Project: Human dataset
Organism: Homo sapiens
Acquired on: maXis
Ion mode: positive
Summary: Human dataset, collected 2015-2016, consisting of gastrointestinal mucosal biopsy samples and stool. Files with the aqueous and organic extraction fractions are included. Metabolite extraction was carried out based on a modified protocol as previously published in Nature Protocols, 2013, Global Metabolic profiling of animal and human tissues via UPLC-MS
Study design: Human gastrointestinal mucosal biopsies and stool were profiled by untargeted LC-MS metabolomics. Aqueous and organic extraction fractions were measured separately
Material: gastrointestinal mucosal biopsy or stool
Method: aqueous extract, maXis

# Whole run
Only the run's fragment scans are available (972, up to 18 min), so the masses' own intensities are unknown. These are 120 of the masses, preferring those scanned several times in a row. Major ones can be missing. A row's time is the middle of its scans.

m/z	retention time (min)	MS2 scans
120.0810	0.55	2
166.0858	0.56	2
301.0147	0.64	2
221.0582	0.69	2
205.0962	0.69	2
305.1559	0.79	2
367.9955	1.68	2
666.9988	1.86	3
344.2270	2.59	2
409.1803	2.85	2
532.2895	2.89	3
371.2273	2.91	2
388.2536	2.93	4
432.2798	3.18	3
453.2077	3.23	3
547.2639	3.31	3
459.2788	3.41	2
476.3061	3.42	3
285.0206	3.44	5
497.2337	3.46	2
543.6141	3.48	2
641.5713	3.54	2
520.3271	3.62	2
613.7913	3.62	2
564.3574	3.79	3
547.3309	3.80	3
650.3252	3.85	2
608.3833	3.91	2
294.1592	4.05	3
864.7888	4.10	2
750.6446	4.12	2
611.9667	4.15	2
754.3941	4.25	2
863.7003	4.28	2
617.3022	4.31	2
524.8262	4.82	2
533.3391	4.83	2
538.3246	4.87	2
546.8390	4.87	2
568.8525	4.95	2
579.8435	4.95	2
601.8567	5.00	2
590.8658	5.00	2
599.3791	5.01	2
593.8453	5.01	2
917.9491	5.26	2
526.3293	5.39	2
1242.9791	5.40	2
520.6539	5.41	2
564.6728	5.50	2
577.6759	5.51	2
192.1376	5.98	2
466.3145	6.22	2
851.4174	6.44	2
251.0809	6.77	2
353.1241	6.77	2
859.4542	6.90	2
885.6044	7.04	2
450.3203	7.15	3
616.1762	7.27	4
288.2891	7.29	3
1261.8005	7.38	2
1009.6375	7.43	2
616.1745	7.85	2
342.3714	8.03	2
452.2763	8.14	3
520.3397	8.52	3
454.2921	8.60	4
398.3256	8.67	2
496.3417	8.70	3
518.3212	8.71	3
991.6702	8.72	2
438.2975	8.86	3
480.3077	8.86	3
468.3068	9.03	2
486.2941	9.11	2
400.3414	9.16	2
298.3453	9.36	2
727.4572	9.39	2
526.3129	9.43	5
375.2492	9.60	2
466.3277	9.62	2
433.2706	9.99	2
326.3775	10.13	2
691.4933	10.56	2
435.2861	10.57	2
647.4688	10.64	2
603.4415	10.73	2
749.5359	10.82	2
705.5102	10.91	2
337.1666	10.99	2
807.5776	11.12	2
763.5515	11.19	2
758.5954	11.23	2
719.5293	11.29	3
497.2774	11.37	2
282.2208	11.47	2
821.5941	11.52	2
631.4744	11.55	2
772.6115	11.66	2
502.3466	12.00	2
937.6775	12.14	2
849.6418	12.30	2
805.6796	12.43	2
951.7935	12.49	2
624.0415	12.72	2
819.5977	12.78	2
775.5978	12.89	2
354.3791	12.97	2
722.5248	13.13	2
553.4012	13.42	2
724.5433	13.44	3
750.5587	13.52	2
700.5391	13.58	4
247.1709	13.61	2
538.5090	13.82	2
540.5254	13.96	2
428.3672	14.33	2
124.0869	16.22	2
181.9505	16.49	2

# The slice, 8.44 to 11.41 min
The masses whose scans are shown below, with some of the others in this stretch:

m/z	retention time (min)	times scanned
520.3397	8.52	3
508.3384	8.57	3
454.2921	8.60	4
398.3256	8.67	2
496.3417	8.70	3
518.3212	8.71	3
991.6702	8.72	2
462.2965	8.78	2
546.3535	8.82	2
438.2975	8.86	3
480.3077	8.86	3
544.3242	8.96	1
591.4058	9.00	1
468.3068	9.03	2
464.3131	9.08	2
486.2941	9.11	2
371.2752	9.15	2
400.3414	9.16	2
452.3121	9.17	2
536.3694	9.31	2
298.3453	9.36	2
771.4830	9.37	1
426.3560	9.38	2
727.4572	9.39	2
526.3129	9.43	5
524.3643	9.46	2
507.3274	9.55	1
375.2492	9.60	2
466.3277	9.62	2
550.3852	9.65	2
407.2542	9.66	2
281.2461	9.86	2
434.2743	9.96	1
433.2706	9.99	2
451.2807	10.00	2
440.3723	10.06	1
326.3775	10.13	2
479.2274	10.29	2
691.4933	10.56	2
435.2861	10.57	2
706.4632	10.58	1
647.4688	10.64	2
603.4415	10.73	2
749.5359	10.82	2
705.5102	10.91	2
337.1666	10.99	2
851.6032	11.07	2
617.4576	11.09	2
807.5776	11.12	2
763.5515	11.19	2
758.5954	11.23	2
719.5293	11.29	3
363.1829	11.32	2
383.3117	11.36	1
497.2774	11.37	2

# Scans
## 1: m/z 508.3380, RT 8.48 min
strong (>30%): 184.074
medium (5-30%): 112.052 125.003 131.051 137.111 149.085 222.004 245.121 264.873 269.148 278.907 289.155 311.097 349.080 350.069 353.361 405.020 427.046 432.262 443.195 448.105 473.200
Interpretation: Best ion formula, uncertain: C25H51NO7P+. Class: Glycerophospholipids.

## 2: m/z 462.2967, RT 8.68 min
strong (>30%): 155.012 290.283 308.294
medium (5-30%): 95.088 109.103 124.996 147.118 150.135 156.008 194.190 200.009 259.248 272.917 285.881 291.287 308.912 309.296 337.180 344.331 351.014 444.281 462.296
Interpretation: Assigned ions: 308.294 C20H38NO+, 290.283 C20H36N+, 194.190 C13H24N+. Best ion formula, uncertain: C23H45NO6P+.

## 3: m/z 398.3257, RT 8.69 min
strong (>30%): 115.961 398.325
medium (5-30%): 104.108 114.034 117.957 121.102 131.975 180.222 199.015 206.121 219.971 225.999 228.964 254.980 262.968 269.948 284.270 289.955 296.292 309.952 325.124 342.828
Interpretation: Best ion formula, uncertain: C23H44NO4+. This scan alone may not settle the call. Some main peaks are unassigned, so the spectrum may be mixed.

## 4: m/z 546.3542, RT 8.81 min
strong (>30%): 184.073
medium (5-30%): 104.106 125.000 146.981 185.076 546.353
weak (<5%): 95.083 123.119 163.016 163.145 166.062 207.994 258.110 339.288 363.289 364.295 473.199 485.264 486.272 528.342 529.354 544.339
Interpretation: A weak lead: LPC 20:3, C28H52NO7P, [M+H]+.

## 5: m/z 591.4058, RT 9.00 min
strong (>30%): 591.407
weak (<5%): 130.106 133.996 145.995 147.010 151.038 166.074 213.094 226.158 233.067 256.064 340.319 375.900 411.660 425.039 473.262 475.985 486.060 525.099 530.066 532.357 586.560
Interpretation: Best ion formula, uncertain: C29H60NaO10+. Another ion of the same compound would help confirm this.

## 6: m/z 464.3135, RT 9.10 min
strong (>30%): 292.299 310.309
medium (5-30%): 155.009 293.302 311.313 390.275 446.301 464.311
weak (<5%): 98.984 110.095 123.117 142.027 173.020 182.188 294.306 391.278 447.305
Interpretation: Peaks explained: 446.301 C23H45NO5P+, 390.275 C20H41NO4P+, 310.309 C20H40NO+, 292.299 C20H38N+. Lipid LPE O-18:2 (C23H46NO6P, [M+H]+), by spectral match. (ether lysophosphatidylethanolamine)

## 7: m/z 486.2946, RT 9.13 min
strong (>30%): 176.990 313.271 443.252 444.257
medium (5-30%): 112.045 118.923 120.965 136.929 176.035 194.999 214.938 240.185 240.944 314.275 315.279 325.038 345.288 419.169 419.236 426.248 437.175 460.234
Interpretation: Appears at about the same time as scan 6, and the two masses fit one molecule, C23H46NO6P, as [M+H]+ there and [M+Na]+ here. A weak lead: LPE O-18:2, C23H46NO6P, [M+Na]+.

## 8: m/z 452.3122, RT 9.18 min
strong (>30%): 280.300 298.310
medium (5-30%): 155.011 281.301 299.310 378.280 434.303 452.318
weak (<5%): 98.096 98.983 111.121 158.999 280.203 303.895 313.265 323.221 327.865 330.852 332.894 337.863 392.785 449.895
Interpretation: Assigned ions: 434.303 C22H45NO5P+, 298.310 C19H40NO+, 280.300 C19H38N+, 98.983 H4O4P+. Likely the lipid LPE O-17:1 (C22H46NO6P, [M+H]+).

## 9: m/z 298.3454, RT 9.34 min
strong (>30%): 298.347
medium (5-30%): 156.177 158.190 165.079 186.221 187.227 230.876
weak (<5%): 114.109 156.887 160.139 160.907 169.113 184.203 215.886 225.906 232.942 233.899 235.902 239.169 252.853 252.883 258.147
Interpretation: Best ion formula, uncertain: C20H44N+.

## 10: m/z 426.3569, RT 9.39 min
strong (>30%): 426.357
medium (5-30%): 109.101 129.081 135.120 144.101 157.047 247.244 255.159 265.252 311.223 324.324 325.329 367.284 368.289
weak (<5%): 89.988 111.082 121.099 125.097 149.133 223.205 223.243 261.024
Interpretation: Neutral losses: C3H9N to 367.284. Ion formula C25H48NO4+; adduct and structure open.

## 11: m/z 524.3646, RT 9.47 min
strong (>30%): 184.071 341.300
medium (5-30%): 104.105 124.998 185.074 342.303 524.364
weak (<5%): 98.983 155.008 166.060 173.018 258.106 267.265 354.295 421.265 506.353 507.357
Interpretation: Best ion formula, uncertain: C26H53NO7P+. What was isolated is the M+2 isotope of that ion.

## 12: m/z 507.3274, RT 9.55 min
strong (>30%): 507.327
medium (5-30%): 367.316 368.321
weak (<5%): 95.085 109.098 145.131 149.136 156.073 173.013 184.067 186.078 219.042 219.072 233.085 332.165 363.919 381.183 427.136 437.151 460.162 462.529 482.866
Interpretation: Fragments with one fitting formula: 95.085 C7H11+.

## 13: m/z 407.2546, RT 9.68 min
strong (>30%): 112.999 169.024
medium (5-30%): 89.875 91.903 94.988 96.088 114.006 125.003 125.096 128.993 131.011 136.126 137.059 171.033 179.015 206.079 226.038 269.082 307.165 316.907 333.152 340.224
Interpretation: Best ion formula, uncertain: C20H40O6P+. Another ion of the same compound would help confirm this.

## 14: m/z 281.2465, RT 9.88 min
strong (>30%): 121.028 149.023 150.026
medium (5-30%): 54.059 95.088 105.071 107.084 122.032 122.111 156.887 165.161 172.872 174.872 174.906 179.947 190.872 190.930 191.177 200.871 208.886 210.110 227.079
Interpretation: Best ion formula, uncertain: C18H33O2+. Some main peaks are unassigned, so the spectrum may be mixed.

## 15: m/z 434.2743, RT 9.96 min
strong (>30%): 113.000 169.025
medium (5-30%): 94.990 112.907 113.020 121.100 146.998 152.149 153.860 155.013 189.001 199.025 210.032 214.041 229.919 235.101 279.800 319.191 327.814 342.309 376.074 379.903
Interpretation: Best ion formula, uncertain: C22H42O6P+. What was isolated is the M+1 isotope of that ion.

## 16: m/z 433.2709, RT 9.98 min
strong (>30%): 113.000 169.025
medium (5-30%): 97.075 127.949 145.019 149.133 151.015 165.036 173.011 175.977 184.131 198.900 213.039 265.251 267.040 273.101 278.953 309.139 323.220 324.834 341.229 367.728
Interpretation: Best ion formula, uncertain: C22H42O6P+.
Candidates for C22H41O6P [M+H]+, with the chance of each:
  0.15 CCCCCCCCC=CCCCCCCCC(=O)OCC1COP(=O)(OC)O1
  0.05 CCCCCCCCC=CCCCCCCCC(=O)OC1CP(=O)(O)OCC1O
  0.80 none of these

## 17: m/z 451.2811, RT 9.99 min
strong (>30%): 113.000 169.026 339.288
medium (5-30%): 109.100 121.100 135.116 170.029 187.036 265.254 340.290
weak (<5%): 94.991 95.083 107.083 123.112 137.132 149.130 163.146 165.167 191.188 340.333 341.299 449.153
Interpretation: Tentatively CCCCCCCCC=CCCCCCCCC(=O)OCC(O)COP(=O)(O)OC or a related isomer (C22H43O7P, [M+H]+). Class: Glycerophospholipids.

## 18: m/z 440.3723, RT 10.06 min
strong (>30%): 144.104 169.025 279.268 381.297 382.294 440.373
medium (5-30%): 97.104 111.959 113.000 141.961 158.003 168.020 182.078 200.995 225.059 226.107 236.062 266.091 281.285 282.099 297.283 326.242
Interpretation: Neutral losses: C3H9N to 381.297. Best ion formula, uncertain: C26H50NO4+. Some main peaks are unassigned, so the spectrum may be mixed.

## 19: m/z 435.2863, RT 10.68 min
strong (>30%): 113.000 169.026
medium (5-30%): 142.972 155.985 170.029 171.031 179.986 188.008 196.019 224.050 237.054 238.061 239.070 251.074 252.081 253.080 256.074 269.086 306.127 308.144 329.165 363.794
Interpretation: Best ion formula, uncertain: C22H44O6P+. This scan alone may not settle the call.
Candidates, with the chance of each:
  0.06 (4-octadecanoyloxy-3-oxobutyl)phosphonic acid, CCCCCCCCCCCCCCCCCC(=O)OCC(=O)CCP(=O)(O)O as [M+H]+
  0.05 CCCCCCCCCCCCCCCCCC(=O)OCC(O)COP(=O)(O)OC as [M+H-H2O]+
  0.89 none of these

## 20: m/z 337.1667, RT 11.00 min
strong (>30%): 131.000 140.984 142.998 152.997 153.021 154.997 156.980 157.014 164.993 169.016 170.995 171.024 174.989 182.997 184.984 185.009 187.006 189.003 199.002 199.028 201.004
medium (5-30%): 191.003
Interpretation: Reads as metal adduct ion.

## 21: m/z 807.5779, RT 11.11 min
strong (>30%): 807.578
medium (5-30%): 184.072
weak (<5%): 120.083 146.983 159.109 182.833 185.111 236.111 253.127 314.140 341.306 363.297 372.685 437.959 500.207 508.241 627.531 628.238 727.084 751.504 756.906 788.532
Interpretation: Best ion formula, uncertain: C46H81NO8P+. What was isolated is the M+1 isotope of that ion.

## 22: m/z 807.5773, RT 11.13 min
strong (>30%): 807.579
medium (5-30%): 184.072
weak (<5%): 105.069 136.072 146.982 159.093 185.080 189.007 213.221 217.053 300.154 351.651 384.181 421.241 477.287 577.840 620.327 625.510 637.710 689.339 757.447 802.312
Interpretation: Best ion formula, uncertain: C46H81NO8P+. What was isolated is the M+1 isotope of that ion.

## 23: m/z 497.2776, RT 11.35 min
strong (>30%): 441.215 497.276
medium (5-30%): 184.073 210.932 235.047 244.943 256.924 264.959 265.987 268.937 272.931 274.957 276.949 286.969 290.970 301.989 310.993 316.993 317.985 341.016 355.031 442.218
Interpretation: Neutral losses: C4H8 to 441.215. Ion formula C28H43NaO4P+; adduct and structure open. Another ion of the same compound would help confirm this.

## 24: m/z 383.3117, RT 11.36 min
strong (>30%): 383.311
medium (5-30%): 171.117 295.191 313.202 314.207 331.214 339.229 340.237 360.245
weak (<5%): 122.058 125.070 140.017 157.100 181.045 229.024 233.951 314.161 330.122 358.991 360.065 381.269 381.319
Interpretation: Fragments with one fitting formula: 171.117 C13H15+.

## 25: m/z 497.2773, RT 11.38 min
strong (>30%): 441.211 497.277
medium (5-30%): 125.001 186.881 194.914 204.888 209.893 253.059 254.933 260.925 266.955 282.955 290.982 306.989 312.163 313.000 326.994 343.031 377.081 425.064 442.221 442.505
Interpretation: Ion formula C28H43NaO4P+; adduct and structure open. Another ion of the same compound would help confirm this. Some main peaks are unassigned, so the spectrum may be mixed.

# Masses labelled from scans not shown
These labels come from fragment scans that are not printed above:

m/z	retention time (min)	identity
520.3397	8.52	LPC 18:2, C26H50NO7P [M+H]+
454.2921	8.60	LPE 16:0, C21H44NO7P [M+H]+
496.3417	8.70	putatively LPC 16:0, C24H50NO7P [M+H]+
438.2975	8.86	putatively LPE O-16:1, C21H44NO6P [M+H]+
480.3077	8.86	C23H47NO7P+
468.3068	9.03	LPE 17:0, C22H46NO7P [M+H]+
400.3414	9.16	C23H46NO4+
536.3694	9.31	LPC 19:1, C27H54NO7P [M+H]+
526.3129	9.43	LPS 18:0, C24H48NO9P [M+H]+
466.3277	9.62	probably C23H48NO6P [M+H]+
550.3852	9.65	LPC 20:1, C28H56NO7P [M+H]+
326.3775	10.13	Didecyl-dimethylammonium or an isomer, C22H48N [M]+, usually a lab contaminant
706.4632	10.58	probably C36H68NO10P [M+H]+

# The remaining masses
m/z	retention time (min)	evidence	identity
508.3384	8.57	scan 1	tentatively C25H51NO7P+
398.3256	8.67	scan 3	tentatively C23H44NO4+ (the spectrum may be mixed)
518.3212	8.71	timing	probably [M+Na]+ of the molecule that gives 496.3417 (putatively LPC 16:0)
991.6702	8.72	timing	probably [2M+H]+ of the molecule that gives 496.3417 (putatively LPC 16:0)
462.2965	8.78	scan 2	tentatively C23H45NO6P+
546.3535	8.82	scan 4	tentatively LPC 20:3, C28H52NO7P [M+H]+
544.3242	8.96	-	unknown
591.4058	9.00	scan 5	tentatively C29H60NaO10+
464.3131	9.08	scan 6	putatively LPE O-18:2, C23H46NO6P [M+H]+
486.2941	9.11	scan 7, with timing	probably [M+Na]+ of the molecule that gives 464.3131 (putatively LPE O-18:2)
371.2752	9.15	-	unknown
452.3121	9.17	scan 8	likely LPE O-17:1, C22H46NO6P [M+H]+
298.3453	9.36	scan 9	tentatively C20H44N+
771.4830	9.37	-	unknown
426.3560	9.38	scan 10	probably C25H48NO4+
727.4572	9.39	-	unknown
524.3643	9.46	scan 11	perhaps an isotope peak of C26H53NO7P+
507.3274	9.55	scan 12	unknown
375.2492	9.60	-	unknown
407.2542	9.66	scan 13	tentatively C20H40O6P+
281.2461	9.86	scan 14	tentatively C18H33O2+ (the spectrum may be mixed)
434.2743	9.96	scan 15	perhaps an isotope peak of C22H42O6P+
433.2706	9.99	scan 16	tentatively C22H42O6P+
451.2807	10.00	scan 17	tentatively CCCCCCCCC=CCCCCCCCC(=O)OCC(O)COP(=O)(O)OC or an isomer, C22H43O7P [M+H]+
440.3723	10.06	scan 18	tentatively C26H50NO4+ (the spectrum may be mixed)
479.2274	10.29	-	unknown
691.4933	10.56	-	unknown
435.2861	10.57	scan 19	tentatively C22H44O6P+
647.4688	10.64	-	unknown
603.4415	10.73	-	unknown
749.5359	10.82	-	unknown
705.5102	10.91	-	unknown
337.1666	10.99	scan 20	probably a metal adduct ion
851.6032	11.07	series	likely an ethoxylated polymer, in a series with steps of C2H4O
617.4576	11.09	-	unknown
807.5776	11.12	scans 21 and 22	perhaps an isotope peak of C46H81NO8P+, in a PEG-type series, so probably a contaminant
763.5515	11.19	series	likely an ethoxylated polymer, in a series with steps of C2H4O
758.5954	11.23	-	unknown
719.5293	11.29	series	likely an ethoxylated polymer, in a series with steps of C2H4O
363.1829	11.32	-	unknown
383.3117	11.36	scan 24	unknown
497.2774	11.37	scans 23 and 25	probably C28H43NaO4P+

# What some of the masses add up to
- At 8.70 min, 3 masses probably come from one molecule, putatively LPC 16:0 (C24H50NO7P): 496.3417 [M+H]+, 518.3212 [M+Na]+ and 991.6702 [2M+H]+.
- At 9.08 min, 2 masses probably come from one molecule, putatively LPE O-18:2 (C23H46NO6P): 464.3131 [M+H]+ and 486.2941 [M+Na]+.